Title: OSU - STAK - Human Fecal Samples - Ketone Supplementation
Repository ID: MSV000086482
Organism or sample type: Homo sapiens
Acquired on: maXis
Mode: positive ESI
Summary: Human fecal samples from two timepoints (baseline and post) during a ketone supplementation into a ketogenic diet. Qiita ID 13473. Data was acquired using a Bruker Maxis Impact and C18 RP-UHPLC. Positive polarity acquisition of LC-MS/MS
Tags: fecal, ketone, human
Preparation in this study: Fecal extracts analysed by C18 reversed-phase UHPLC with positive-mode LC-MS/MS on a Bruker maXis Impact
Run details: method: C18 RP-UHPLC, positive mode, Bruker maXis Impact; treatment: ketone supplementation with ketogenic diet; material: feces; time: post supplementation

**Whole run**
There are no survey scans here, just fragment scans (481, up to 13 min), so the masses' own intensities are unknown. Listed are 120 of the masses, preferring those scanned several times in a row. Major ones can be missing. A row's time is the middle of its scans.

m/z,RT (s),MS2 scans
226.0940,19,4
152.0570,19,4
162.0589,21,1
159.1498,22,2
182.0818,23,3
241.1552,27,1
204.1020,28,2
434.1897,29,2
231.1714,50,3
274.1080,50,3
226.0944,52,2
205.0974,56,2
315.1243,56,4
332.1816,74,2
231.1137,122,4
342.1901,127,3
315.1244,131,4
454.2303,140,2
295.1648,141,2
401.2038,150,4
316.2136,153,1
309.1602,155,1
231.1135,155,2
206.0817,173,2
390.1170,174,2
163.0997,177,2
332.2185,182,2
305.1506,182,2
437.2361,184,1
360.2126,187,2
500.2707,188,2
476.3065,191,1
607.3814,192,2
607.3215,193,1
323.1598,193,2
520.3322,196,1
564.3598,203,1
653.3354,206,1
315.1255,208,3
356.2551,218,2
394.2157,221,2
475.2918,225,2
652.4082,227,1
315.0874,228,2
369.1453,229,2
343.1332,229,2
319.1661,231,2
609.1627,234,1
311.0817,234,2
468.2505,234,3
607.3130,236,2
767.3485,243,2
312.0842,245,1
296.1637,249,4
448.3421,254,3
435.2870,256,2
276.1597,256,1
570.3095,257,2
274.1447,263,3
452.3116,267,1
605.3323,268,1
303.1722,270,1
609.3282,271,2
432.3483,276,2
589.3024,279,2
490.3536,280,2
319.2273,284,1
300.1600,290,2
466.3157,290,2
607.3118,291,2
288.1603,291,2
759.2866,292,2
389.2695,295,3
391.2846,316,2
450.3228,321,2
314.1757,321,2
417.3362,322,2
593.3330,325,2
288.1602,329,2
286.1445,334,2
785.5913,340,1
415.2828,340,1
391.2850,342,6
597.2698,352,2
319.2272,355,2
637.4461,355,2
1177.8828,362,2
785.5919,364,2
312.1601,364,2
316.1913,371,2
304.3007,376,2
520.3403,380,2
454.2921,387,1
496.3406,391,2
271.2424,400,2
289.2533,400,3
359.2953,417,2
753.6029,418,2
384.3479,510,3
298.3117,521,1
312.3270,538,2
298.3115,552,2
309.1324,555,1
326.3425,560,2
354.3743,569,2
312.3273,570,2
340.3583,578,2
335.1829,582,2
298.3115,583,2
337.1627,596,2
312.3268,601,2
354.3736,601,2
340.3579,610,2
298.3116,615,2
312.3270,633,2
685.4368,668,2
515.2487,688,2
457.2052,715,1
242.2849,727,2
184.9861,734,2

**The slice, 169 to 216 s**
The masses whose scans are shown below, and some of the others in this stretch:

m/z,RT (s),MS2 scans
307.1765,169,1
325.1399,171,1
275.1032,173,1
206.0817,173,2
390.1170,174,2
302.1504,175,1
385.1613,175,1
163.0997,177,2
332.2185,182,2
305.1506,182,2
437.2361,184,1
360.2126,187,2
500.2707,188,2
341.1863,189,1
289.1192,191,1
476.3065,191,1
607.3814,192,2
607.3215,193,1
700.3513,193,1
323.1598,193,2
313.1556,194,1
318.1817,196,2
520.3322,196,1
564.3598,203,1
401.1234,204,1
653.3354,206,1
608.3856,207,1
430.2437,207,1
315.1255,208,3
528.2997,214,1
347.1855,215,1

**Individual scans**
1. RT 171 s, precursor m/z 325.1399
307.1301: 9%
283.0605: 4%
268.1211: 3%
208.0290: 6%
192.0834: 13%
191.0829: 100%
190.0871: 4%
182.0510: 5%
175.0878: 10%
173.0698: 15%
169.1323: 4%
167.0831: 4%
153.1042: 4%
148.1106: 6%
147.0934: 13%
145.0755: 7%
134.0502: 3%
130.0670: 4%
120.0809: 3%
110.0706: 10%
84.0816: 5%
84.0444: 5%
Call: Best ion formula, uncertain: C15H21N2O6+. The call may need more than this one scan.

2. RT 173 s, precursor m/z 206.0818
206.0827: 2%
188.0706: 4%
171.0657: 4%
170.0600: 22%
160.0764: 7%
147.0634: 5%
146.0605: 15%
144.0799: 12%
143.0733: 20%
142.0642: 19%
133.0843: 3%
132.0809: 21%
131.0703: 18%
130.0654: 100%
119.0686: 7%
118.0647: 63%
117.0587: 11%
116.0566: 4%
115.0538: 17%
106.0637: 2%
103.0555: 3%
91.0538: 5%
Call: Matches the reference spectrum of Indolelactic acid. Formula C11H11NO3, ion [M+H]+, structure c1cccc2c(CC(O)C(=O)O)c[nH]c12. Class: Indoles and derivatives.
Assigned peaks: 91.0538: C7H7+; 115.0538: C9H7+; 118.0647: C8H8N+ (*c1c[nH]c2ccccc12); 130.0654: C9H8N+ indolylmethyl (quinolinium); 132.0809: C9H10N+ (*Cc1c[nH]c2ccccc12); 142.0642: C10H8N+; 143.0733: C10H9N+•; 144.0799: C10H10N+; 146.0605: C9H8NO+; 160.0764: C10H10NO+; 170.0600: C11H8NO+; 188.0706: C11H10NO2+; 206.0827: C11H12NO3+ (precursor)

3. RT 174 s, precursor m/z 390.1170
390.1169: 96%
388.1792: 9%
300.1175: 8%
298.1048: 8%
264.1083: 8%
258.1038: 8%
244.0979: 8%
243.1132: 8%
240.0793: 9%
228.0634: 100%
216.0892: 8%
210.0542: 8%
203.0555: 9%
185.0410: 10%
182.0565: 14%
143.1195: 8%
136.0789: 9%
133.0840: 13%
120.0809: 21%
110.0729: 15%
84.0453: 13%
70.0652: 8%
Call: Likely formula C17H21NO8 ([M+Na]+, ion C17H21NNaO8+). This ion alone may not settle the call.
Assigned peaks: 70.0652: C4H8N+; 84.0453: C4H6NO+; 120.0809: C8H10N+; 182.0565: C10H9NNaO+; 185.0410: C6H10NaO5+; 203.0555: C8H11O6+; 210.0542: C13H8NO2+; 228.0634: C11H11NNaO3+; 244.0979: C14H14NO3+; 264.1083: C10H18NO7+; 298.1048: C15H17NNaO4+; 390.1169: C17H21NNaO8+ (precursor)

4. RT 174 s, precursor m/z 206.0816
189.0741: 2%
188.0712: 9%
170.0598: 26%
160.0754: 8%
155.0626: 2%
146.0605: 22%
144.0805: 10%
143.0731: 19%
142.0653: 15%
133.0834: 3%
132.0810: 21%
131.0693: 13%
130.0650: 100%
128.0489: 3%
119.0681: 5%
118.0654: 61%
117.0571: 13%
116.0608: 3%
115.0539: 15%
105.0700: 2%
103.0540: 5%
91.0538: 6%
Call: Putatively Indolelactic acid (C11H11NO3, [M+H]+): O=C(O)C(O)Cc1c[nH]c2ccccc12 No standard was run, so an isomer is possible. Class: Organoheterocyclic compounds / Indoles and derivatives.
Assigned peaks: 91.0538: C7H7+; 103.0540: C8H7+; 105.0700: C8H9+; 115.0539: C9H7+; 117.0571: C8H7N+•; 118.0654: C8H8N+ (*c1c[nH]c2ccccc12); 128.0489: C9H6N+; 130.0650: C9H8N+ indolylmethyl (quinolinium); 132.0810: C9H10N+ (*Cc1c[nH]c2ccccc12); 142.0653: C10H8N+; 143.0731: C10H9N+•; 144.0805: C10H10N+; 146.0605: C9H8NO+; 160.0754: C10H10NO+; 170.0598: C11H8NO+; 188.0712: C11H10NO2+

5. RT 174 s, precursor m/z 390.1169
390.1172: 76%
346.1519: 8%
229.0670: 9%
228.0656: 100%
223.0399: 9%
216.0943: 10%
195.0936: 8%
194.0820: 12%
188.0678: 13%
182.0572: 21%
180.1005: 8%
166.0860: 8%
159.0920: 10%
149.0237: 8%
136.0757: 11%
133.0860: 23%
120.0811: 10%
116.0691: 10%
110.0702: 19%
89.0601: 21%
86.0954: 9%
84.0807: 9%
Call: Likely formula C17H21NO8 ([M+Na]+, ion C17H21NNaO8+). Class: Indoles and derivatives. This ion alone may not settle the call.
Assigned peaks: 84.0807: C5H10N+; 86.0954: C5H12N+; 89.0601: C4H9O2+; 120.0811: C8H10N+; 133.0860: C6H13O3+; 136.0757: C8H10NO+; 149.0237: C8H5O3+; 166.0860: C9H12NO2+; 180.1005: C8H15NNaO2+; 182.0572: C10H9NNaO+; 188.0678: C9H11NNaO2+; 194.0820: C10H12NO3+; 228.0656: C13H10NO3+; 390.1172: C17H21NNaO8+ (precursor)

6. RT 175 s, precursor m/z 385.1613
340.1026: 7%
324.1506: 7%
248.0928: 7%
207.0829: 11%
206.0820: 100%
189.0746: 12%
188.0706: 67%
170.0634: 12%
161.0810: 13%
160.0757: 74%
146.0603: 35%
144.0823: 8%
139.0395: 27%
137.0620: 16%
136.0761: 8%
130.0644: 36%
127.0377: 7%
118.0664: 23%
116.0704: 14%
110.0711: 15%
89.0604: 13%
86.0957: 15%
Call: Appears at about the same time as scan 3, and the two masses fit one molecule, C17H21NO8, as [M+Na]+ there and [M+NH4]+ here. That would make the ion C17H25N2O8+.
Assigned peaks: 86.0957: C5H12N+; 89.0604: C4H9O2+; 116.0704: C5H10NO2+; 130.0644: C9H8N+; 136.0761: C8H10NO+; 139.0395: C7H7O3+; 146.0603: C9H8NO+; 160.0757: C10H10NO+; 188.0706: C11H10NO2+; 206.0820: C11H12NO3+; 248.0928: C13H14NO4+; 340.1026: C15H18NO8+
Ranked candidates for C17H21NO8 [M+NH4]+: O=C(O)C(Cc1c[nH]c2ccccc12)OC1OC(CO)C(O)C(O)C1O (in silico), p=12%; other, p=88%

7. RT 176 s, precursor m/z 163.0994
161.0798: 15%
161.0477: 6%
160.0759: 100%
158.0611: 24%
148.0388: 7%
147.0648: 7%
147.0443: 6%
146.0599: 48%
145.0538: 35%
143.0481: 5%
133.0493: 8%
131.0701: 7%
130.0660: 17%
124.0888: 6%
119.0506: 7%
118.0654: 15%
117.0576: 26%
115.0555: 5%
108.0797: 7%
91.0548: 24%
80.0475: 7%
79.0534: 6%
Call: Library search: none. No formula scored well. Precursor loses C2H6O to 117.0576. Small ions: 118.0654 C8H8N+, 91.0548 C7H7+.

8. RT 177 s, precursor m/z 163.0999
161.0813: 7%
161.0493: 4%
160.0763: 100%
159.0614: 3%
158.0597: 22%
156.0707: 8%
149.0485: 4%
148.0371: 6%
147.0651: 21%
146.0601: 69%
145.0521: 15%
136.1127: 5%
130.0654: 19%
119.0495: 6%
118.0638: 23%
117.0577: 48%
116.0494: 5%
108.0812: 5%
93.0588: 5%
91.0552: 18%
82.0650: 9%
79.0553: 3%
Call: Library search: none. No formula scored well. Precursor loses C2H6O to 117.0577. Small ions: 108.0812 C7H10N+, 91.0552 C7H7+.

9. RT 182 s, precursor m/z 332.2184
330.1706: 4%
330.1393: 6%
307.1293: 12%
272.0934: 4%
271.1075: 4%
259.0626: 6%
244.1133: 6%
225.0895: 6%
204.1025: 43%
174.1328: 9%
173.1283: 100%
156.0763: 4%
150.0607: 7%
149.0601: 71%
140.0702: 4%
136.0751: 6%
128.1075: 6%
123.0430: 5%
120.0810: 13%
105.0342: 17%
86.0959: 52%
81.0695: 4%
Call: Likely formula C15H29N3O5 ([M+H]+, ion C15H30N3O5+).
Assigned peaks: 81.0695: C6H9+; 86.0959: C5H12N+; 105.0342: C7H5O+; 120.0810: C8H10N+; 128.1075: C7H14NO+; 136.0751: C8H10NO+; 140.0702: C7H10NO2+; 149.0601: C9H9O2+; 156.0763: C6H10N3O2+; 173.1283: C8H17N2O2+; 204.1025: C12H14NO2+
Ranked candidates for C15H29N3O5 [M+H]+: Ser-Leu-Leu, CC(C)CC(NC(=O)C(CC(C)C)NC(=O)C(N)CO)C(=O)O, p=15%; Ser-Ile-Leu, CCC(C)C(NC(=O)C(N)CO)C(=O)NC(CC(C)C)C(=O)O, p=5%; Ser-Leu-Ile, CCC(C)C(NC(=O)C(CC(C)C)NC(=O)C(N)CO)C(=O)O, p=4%; Ser-Ile-Ile, CCC(C)C(NC(=O)C(NC(=O)C(N)CO)C(C)CC)C(=O)O, p=4%; other, p=72%

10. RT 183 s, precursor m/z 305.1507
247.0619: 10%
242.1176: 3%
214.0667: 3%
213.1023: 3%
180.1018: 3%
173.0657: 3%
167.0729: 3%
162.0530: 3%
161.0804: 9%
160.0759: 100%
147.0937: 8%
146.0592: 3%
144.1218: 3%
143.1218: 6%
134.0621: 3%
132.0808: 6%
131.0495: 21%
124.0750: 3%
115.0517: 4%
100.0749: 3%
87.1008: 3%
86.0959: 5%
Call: Likely formula C16H20N2O4 ([M+H]+, ion C16H21N2O4+).
Assigned peaks: 86.0959: C5H12N+; 131.0495: C9H7O+; 132.0808: C9H10N+; 160.0759: C10H10NO+

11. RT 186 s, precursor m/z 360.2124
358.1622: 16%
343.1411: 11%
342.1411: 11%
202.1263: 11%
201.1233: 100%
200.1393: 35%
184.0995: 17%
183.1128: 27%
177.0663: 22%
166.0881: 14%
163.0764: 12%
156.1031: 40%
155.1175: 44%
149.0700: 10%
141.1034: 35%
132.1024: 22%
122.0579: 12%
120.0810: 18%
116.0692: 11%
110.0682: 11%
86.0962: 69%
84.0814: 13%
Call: Likely formula C16H29N3O6 ([M+H]+, ion C16H30N3O6+).
Assigned peaks: 84.0814: C5H10N+; 86.0962: C5H12N+; 120.0810: C8H10N+; 132.1024: C6H14NO2+; 149.0700: C8H9N2O+; 155.1175: C8H15N2O+; 163.0764: C10H11O2+; 177.0663: C9H9N2O2+; 183.1128: C9H15N2O2+; 184.0995: C12H12N2+•; 200.1393: C9H18N3O2+; 201.1233: C9H17N2O3+

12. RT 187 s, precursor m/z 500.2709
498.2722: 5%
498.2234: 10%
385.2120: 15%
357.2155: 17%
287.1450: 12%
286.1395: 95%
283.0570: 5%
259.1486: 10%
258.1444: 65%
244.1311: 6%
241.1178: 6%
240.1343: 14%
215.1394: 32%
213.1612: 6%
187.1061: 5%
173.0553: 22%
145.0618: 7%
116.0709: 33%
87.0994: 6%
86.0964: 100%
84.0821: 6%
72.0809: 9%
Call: Likely formula C22H37N5O8 ([M+H]+, ion C22H38N5O8+). Class: Polypeptides.
Assigned peaks: 72.0809: C4H10N+; 86.0964: C5H12N+; 116.0709: C5H10NO2+; 145.0618: C5H9N2O3+; 173.0553: C6H9N2O4+; 213.1612: C11H21N2O2+; 215.1394: C10H19N2O3+; 240.1343: C11H18N3O3+; 241.1178: C11H17N2O4+; 258.1444: C11H20N3O4+; 283.0570: C11H11N2O7+; 286.1395: C12H20N3O5+
Ranked candidates for C22H37N5O8 [M+H]+: CCC(C)C(NC(=O)CNC(=O)C(N)CC(=O)O)C(=O)NC(C(=O)N1CCCC1C(=O)O)C(C)C (in silico), p=12%; other, p=88%

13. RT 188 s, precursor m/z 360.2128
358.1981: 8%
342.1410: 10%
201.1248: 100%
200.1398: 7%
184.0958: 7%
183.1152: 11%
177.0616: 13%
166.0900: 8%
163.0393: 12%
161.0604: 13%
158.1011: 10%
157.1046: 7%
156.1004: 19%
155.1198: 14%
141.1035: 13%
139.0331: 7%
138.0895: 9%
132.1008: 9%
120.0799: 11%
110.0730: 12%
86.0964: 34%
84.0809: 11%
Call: Likely formula C16H29N3O6 ([M+H]+, ion C16H30N3O6+).
Assigned peaks: 84.0809: C5H10N+; 86.0964: C5H12N+; 120.0799: C8H10N+; 161.0604: C10H9O2+; 163.0393: C9H7O3+; 184.0958: C9H14NO3+; 200.1398: C9H18N3O2+; 201.1248: C9H17N2O3+

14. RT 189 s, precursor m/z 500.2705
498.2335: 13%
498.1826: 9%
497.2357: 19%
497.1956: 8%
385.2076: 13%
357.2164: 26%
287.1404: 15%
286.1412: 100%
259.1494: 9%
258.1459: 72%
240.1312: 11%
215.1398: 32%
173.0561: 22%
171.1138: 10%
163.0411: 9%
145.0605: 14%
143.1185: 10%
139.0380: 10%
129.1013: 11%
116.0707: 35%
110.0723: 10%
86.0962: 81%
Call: Likely formula C22H37N5O8 ([M+H]+, ion C22H38N5O8+). Class: Polypeptides.
Assigned peaks: 86.0962: C5H12N+; 116.0707: C5H10NO2+; 143.1185: C7H15N2O+; 145.0605: C5H9N2O3+; 171.1138: C8H15N2O2+; 173.0561: C6H9N2O4+; 215.1398: C10H19N2O3+; 240.1312: C6H18N5O5+; 258.1459: C11H20N3O4+; 357.2164: C21H29N2O3+; 385.2076: C17H29N4O6+
Ranked candidates for C22H37N5O8 [M+H]+: CCC(C)C(NC(=O)CNC(=O)C(N)CC(=O)O)C(=O)NC(C(=O)N1CCCC1C(=O)O)C(C)C (in silico), p=12%; other, p=88%

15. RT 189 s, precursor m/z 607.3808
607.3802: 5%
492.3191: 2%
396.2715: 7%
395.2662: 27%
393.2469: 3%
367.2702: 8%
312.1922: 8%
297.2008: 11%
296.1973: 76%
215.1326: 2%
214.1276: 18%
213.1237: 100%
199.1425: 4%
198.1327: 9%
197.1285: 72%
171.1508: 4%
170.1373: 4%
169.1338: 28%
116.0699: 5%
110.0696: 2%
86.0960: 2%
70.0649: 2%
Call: [M+H]+ of C30H50N6O7; a weak lead is CC(C)C(NC(=O)C1CCCN1)C(=O)NC(C(=O)NC(C(=O)N1CCCC1C(=O)N1CCCC1C(=O)O)C(C)C)C(C)C or something close to it. Class: Polypeptides.
Assigned peaks: 116.0699: C5H10NO2+; 169.1338: C9H17N2O+; 197.1285: C10H17N2O2+; 213.1237: C10H17N2O3+; 296.1973: C15H26N3O3+; 312.1922: C15H26N3O4+; 395.2662: C20H35N4O4+; 607.3802: C30H51N6O7+ (precursor)

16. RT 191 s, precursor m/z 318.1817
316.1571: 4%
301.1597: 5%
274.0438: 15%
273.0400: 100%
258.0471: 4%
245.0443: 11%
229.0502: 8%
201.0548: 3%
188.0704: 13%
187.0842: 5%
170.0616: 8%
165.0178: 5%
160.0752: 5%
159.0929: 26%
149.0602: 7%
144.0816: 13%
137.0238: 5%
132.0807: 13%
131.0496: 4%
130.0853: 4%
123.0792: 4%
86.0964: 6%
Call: Best ion formula, uncertain: C17H24N3O3+. Much of the strong signal is not assigned to this ion.

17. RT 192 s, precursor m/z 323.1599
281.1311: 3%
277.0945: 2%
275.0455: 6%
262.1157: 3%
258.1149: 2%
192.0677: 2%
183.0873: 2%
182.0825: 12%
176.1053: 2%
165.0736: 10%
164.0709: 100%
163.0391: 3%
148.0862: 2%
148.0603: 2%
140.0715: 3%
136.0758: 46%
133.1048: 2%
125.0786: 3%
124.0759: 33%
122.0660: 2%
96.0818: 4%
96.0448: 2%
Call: Best ion formula, uncertain: C16H23N2O5+.
Assigned peaks: 96.0818: C6H10N+; 124.0759: C7H10NO+; 136.0758: C8H10NO+; 164.0709: C9H10NO2+

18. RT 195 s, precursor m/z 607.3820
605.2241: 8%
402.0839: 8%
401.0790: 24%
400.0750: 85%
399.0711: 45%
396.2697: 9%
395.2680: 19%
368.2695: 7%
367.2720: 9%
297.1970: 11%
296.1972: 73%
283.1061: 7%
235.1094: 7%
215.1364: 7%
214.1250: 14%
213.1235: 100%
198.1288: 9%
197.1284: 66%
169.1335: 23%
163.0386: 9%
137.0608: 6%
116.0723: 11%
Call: Best ion formula, uncertain: C30H51N6O7+.
Assigned peaks: 137.0608: C8H9O2+; 163.0386: C9H7O3+; 169.1335: C9H17N2O+; 197.1284: C10H17N2O2+; 213.1235: C10H17N2O3+; 235.1094: C12H15N2O3+; 296.1972: C15H26N3O3+; 297.1970: C19H25N2O+; 368.2695: C23H34N3O+
Ranked candidates for C30H50N6O7 [M+H]+: CC(C)C(NC(=O)C1CCCN1)C(=O)NC(C(=O)NC(C(=O)N1CCCC1C(=O)N1CCCC1C(=O)O)C(C)C)C(C)C, p=40%; other, p=60%

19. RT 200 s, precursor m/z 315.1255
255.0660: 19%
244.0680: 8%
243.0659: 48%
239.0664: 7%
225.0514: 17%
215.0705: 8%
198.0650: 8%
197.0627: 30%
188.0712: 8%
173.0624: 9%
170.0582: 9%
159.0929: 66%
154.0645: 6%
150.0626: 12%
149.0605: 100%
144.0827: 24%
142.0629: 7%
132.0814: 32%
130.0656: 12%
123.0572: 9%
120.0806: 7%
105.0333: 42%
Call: [M+H]+ of C18H18O5; best candidate, uncertain: Diethylene glycol dibenzoate, O=C(OCCOCCOC(=O)c1ccccc1)c1ccccc1. This scan alone may not settle the call.
Assigned peaks: 105.0333: C7H5O+; 149.0605: C9H9O2+; 215.0705: C13H11O3+; 243.0659: C14H11O4+; 255.0660: C15H11O4+
Ranked candidates for C18H18O5 [M+H]+: Diethylene glycol dibenzoate, O=C(OCCOCCOC(=O)c1ccccc1)c1ccccc1, p=60%; other, p=40%

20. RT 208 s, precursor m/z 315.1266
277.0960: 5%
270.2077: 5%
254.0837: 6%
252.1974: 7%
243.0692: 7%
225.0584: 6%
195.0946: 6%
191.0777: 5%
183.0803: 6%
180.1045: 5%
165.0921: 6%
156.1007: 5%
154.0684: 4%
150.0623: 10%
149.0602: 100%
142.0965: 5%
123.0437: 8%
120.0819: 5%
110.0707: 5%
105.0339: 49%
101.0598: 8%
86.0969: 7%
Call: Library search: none. No formula scored well. Small ions: 165.0921 C10H13O2+, 86.0969 C5H12N+.

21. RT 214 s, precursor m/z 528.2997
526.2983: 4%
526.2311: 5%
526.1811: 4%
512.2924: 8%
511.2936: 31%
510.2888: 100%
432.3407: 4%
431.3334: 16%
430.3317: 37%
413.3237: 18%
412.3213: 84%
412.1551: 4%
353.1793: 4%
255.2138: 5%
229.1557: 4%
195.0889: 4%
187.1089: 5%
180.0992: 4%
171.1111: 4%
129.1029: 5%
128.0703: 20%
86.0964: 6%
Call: Likely formula C27H45NO7S ([M+H]+, ion C27H46NO7S+). Class: Steroids and steroid derivatives.
Assigned peaks: 86.0964: C5H12N+; 128.0703: C6H10NO2+; 255.2138: C16H31S+; 430.3317: C27H44NO3+; 510.2888: C27H44NO6S+

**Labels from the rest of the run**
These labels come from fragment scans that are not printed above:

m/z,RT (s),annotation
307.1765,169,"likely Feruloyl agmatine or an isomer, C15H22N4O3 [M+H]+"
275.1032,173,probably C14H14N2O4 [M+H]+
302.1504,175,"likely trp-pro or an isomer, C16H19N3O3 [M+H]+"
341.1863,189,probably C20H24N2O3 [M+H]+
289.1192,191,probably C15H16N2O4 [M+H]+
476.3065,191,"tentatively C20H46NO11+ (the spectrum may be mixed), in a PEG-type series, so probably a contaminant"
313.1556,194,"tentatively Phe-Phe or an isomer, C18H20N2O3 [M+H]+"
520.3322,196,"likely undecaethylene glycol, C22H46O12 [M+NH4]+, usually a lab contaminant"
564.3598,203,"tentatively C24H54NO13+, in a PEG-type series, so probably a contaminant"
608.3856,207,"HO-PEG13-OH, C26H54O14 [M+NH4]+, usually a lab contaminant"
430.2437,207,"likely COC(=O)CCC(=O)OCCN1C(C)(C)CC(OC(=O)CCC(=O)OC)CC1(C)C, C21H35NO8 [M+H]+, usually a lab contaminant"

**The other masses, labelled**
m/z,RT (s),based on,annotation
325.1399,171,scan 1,tentatively C15H21N2O6+
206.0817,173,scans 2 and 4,"putatively Indolelactic acid, C11H11NO3 [M+H]+"
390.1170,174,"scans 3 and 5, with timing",probably [M+Na]+ of the molecule that gives 385.1613 (C17H21NO8)
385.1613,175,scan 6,probably C17H21NO8 [M+NH4]+
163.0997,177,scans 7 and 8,unknown
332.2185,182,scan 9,probably C15H29N3O5 [M+H]+
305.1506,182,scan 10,probably C16H20N2O4 [M+H]+
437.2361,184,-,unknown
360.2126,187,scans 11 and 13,probably C16H29N3O6 [M+H]+
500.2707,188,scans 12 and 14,probably C22H37N5O8 [M+H]+
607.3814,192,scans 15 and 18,"tentatively CC(C)C(NC(=O)C1CCCN1)C(=O)NC(C(=O)NC(C(=O)N1CCCC1C(=O)N1CCCC1C(=O)O)C(C)C)C(C)C or an isomer, C30H50N6O7 [M+H]+"
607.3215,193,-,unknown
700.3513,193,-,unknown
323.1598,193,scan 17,tentatively C16H23N2O5+
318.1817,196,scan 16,tentatively C17H24N3O3+ (the spectrum may be mixed)
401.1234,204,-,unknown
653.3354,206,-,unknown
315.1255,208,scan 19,"tentatively Diethylene glycol dibenzoate, C18H18O5 [M+H]+, usually a lab contaminant"
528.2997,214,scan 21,probably C27H45NO7S [M+H]+
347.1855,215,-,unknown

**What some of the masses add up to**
- At 175 s, 2 masses probably come from one molecule, C17H21NO8: 385.1613 [M+NH4]+ and 390.1170 [M+Na]+.